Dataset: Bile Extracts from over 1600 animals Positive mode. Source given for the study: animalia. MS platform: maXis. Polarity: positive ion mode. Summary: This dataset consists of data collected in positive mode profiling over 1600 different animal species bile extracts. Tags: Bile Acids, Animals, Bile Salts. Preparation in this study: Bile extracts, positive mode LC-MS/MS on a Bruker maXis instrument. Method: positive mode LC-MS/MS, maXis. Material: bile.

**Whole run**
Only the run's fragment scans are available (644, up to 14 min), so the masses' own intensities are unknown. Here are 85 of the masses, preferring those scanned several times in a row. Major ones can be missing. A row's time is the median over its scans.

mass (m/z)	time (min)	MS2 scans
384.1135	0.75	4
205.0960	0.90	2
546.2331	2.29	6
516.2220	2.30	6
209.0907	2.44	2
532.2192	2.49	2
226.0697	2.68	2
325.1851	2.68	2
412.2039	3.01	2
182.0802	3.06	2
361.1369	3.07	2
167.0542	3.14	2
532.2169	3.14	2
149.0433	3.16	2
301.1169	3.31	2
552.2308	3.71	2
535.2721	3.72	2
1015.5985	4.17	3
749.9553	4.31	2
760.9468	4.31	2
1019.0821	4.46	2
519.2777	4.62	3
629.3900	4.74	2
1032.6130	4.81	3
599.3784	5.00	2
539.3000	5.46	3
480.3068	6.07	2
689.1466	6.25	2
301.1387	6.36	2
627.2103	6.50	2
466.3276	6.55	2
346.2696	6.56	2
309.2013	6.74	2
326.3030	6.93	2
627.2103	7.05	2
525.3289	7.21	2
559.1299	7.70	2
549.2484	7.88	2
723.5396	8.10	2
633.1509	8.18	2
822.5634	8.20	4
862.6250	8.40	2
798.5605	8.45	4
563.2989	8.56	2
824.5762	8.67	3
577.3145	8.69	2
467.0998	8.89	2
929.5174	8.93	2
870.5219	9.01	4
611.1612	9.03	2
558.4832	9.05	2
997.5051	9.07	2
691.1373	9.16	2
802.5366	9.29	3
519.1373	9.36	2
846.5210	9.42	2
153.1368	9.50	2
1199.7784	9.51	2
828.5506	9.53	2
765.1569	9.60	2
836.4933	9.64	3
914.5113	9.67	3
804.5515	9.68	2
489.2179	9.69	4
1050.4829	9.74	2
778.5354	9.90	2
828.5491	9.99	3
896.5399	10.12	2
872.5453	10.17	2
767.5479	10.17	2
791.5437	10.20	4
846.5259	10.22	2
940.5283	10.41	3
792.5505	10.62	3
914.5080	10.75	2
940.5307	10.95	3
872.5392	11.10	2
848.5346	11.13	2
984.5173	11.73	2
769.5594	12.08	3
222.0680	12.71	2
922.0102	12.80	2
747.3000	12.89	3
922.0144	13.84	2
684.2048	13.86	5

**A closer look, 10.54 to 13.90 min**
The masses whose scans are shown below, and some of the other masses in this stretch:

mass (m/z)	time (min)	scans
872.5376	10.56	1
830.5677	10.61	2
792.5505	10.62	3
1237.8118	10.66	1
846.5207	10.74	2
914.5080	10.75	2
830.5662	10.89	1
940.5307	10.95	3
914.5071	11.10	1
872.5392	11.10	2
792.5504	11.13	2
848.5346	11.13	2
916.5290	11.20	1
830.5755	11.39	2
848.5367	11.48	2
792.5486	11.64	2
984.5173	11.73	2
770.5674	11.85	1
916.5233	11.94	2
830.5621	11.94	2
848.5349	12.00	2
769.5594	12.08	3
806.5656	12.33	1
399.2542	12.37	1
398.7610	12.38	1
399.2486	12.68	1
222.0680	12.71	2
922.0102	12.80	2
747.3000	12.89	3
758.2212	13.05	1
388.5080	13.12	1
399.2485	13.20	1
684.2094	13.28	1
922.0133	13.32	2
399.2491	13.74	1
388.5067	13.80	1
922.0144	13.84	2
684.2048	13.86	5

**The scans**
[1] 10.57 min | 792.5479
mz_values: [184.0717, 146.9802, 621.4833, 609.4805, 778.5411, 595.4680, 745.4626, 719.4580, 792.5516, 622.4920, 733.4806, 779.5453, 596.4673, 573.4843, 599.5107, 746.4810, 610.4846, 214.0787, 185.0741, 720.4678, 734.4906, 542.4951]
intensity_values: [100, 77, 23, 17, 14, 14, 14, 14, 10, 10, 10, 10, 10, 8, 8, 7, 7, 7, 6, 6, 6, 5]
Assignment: Tentative composition C43H80NNaO8P+. This scan alone may not settle the call.
Peaks: 792.5516 C43H80NNaO8P+ precursor; 719.4580 C39H69NaO8P+ loss of C4H11N; 146.9802 C2H5NaO4P+

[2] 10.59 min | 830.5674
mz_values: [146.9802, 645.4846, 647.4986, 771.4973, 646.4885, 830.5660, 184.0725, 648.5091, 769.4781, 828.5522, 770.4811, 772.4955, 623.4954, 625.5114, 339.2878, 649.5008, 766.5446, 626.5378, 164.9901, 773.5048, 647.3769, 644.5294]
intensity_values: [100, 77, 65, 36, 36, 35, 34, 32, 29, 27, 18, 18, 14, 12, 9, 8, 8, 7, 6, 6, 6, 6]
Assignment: Probably PC 38:5, C46H82NO8P, as [M+Na]+.
Peaks: 830.5660 C46H82NNaO8P+ precursor; 773.5048 C43H75NaO8P+ loss of C3H7N; 766.5446 C45H78NNaO5P+ loss of CH2O2 + H2O; 339.2878 C21H39O3+; 164.9901 C2H7NaO5P+; 146.9802 C2H5NaO4P+

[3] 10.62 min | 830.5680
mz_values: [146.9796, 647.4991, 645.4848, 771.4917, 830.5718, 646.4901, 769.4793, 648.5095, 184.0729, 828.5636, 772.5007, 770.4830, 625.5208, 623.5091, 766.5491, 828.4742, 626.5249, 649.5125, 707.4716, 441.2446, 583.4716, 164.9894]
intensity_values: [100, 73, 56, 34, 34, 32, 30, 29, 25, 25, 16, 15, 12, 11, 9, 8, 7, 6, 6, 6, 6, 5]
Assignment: Probably PC 38:5, C46H82NO8P, as [M+Na]+.
Peaks: 771.4917 C43H73NaO8P+ loss of C3H9N; 766.5491 C45H78NNaO5P+ loss of CH2O2 + H2O; 707.4716 C44H68O5P+; 583.4716 C38H63O4+; 146.9796 C2H5NaO4P+

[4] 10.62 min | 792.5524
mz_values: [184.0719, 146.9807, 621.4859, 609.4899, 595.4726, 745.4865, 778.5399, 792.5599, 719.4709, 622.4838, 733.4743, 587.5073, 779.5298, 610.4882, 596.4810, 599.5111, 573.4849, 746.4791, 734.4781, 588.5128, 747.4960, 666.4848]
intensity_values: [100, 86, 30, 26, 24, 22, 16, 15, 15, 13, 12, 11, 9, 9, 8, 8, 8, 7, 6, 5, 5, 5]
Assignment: C45H79NO8P+; most likely C45H78NO8P as [M+H]+. No structure assigned. Class: Glycerophospholipids.
Peaks: 747.4960 C43H72O8P+ loss of C2H7N; 733.4743 C42H70O8P+ loss of C3H9N; 610.4882 C36H69NO4P+; 573.4849 C37H65O4+

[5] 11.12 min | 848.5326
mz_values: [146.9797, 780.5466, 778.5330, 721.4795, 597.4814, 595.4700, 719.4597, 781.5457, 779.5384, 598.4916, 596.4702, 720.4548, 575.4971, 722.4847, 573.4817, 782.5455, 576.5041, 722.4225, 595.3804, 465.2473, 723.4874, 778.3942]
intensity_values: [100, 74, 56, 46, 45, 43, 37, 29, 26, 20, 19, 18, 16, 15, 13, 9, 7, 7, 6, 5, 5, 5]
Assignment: Tentative composition C45H80NNaO10P+. This ion alone may not settle the call.
Peaks: 146.9797 C2H5NaO4P+

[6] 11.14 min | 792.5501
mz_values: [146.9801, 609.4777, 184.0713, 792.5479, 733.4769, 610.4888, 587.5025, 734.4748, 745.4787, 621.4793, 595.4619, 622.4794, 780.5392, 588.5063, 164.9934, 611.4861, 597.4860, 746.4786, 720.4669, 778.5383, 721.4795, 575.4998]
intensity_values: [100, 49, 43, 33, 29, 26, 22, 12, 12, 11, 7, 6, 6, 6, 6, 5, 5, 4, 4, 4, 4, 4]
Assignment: Tentative composition C43H80NNaO8P+.
Peaks: 792.5479 C43H80NNaO8P+ precursor; 733.4769 C40H71NaO8P+ loss of C3H9N; 146.9801 C2H5NaO4P+

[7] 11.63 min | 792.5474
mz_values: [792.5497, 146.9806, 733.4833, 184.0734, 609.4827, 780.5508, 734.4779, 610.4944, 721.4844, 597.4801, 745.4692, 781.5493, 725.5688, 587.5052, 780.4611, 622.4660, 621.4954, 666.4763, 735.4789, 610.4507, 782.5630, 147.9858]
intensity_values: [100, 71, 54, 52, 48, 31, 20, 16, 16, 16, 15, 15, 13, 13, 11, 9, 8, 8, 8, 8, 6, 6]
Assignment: Tentative composition C43H80NNaO8P+.
Peaks: 792.5497 C43H80NNaO8P+ precursor; 146.9806 C2H5NaO4P+

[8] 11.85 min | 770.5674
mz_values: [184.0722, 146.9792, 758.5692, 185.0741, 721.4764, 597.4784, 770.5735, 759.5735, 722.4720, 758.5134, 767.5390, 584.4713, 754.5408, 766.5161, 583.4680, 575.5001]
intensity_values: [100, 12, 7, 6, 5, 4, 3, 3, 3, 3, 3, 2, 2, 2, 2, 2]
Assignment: C43H81NO8P+; most likely C43H80NO8P as [M+H]+. No structure assigned.

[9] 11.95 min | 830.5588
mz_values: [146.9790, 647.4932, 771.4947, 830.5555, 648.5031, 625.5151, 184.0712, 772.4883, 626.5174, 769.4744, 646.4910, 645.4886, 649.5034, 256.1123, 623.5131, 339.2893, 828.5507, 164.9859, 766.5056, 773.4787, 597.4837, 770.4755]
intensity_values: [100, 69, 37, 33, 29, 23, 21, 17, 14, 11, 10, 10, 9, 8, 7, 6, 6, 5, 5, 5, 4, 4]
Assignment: Tentative composition C46H82NNaO8P+. Class: Glycerophospholipids.
Peaks: 830.5555 C46H82NNaO8P+ precursor; 772.4883 C42H72NNaO8P+ loss of C4H10

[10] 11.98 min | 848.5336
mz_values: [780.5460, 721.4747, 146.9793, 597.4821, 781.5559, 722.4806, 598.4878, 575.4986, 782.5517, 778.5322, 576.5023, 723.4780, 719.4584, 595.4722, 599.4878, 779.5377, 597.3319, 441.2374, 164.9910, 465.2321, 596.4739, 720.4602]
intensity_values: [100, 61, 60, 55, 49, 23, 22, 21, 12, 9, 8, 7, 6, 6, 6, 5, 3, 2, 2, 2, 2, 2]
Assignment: Tentative composition C45H80NNaO10P+. This ion alone may not settle the call.

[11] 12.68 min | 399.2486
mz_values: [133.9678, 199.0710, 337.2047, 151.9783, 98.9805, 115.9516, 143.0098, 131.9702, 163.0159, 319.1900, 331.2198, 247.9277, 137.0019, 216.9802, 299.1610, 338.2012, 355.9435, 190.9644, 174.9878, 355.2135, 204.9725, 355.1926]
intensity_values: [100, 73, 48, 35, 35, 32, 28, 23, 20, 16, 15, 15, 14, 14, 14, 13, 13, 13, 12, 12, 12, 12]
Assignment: Tentative composition C18H40O7P+. Some main peaks are unassigned, so the spectrum may be mixed.

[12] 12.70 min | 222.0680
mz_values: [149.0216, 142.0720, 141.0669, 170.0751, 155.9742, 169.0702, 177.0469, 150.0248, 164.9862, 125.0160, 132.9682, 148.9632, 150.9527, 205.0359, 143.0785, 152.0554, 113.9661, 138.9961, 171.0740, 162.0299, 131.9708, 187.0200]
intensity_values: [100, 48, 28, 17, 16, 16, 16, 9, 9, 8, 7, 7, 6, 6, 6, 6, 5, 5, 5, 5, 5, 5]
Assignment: Composition C12H13ClNO+; not identified further. This scan alone may not settle the call. Some main peaks are unassigned, so the spectrum may be mixed.

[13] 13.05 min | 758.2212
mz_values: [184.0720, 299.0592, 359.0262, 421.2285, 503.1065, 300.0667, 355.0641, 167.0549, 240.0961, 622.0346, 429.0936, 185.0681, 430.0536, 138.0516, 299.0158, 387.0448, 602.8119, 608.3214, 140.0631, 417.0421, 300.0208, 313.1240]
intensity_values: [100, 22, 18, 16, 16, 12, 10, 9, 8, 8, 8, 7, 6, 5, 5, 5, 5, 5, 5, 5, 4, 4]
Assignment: Reads as siloxane background ion. This scan alone may not settle the call.

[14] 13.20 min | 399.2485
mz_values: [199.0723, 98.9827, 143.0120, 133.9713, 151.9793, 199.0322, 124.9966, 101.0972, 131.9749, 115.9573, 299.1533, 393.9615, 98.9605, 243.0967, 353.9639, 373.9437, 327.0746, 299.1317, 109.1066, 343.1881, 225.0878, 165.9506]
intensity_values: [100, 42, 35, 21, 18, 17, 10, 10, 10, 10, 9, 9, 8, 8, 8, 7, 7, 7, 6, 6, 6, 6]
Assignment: [M+H]+ of C18H39O7P; best candidate, uncertain: Tri(butoxyethyl)phosphate, CCCCOCCOP(=O)(OCCOCCCC)OCCOCCCC.
Chance of each structure for C18H39O7P [M+H]+: Tri(butoxyethyl)phosphate, CCCCOCCOP(=O)(OCCOCCCC)OCCOCCCC: 0.61; tris[1-(2-methylpropoxy)ethyl] phosphate, CC(C)COC(C)OP(=O)(OC(C)OCC(C)C)OC(C)OCC(C)C: 0.07; something else: 0.32
Peaks: 343.1881 C14H32O7P+ loss of C4H8; 243.0967 C8H20O6P+; 225.0878 C8H18O5P+; 98.9827 H4O4P+

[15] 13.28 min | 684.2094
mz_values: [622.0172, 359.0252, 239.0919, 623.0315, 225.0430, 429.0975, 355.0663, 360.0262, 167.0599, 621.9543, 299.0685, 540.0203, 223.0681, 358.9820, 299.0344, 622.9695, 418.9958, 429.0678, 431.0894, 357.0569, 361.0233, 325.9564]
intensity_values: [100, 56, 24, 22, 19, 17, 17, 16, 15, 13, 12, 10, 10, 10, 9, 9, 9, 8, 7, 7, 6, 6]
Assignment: Reads as siloxane background ion. This scan alone may not settle the call.

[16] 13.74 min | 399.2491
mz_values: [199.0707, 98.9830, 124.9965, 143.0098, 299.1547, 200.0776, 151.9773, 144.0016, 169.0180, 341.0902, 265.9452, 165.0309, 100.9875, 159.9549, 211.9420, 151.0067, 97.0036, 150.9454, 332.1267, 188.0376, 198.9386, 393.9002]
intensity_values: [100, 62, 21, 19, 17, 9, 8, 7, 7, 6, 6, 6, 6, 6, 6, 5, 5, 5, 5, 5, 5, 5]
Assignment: [M+H]+ of C18H39O7P; best candidate, uncertain: Tri(butoxyethyl)phosphate, CCCCOCCOP(=O)(OCCOCCCC)OCCOCCCC.
Chance of each structure for C18H39O7P [M+H]+: Tri(butoxyethyl)phosphate, CCCCOCCOP(=O)(OCCOCCCC)OCCOCCCC: 0.67; tris[1-(2-methylpropoxy)ethyl] phosphate, CC(C)COC(C)OP(=O)(OC(C)OCC(C)C)OC(C)OCC(C)C: 0.10; something else: 0.23
Peaks: 199.0707 C6H16O5P+; 143.0098 C2H8O5P+; 98.9830 H4O4P+; 97.0036 CH6O3P+

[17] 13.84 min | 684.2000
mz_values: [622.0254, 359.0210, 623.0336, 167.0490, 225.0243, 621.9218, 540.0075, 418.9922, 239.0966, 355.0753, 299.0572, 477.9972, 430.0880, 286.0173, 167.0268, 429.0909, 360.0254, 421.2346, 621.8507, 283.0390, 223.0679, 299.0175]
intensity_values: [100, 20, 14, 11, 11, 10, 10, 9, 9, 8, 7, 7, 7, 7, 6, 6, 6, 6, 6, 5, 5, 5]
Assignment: Reads as siloxane background ion. This scan alone may not settle the call.

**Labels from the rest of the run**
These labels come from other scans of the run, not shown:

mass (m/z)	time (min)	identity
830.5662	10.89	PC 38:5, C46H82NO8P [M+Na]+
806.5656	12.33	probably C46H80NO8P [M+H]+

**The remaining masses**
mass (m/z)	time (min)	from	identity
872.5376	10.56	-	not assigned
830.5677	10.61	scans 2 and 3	likely PC 38:5, C46H82NO8P [M+Na]+
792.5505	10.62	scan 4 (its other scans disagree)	probably C45H78NO8P [M+H]+
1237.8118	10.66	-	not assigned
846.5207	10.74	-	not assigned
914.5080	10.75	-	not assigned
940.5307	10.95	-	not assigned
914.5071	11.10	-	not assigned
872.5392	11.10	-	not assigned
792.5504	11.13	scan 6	tentatively C43H80NNaO8P+
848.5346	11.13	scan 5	tentatively C45H80NNaO10P+
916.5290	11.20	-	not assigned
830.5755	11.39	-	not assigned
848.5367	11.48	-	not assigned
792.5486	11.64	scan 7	tentatively C43H80NNaO8P+
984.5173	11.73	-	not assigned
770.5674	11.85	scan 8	probably C43H80NO8P [M+H]+
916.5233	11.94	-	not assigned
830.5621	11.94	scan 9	tentatively C46H82NNaO8P+
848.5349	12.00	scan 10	tentatively C45H80NNaO10P+
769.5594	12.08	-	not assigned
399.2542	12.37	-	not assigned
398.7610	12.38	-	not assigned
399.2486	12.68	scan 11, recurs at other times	tentatively C18H40O7P+ (the spectrum may be mixed) (perhaps background, or a peak's tail)
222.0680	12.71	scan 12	probably C12H13ClNO+ (the spectrum may be mixed)
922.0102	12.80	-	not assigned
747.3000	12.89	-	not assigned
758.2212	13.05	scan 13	probably a siloxane background ion
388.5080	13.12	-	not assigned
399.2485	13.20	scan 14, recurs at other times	tentatively Tri(butoxyethyl)phosphate, C18H39O7P [M+H]+, usually a lab contaminant (perhaps background, or a peak's tail)
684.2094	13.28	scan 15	probably a siloxane background ion
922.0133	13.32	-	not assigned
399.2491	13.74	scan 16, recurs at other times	tentatively Tri(butoxyethyl)phosphate, C18H39O7P [M+H]+, usually a lab contaminant (perhaps background, or a peak's tail)
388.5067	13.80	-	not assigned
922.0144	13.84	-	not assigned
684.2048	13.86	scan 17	probably a siloxane background ion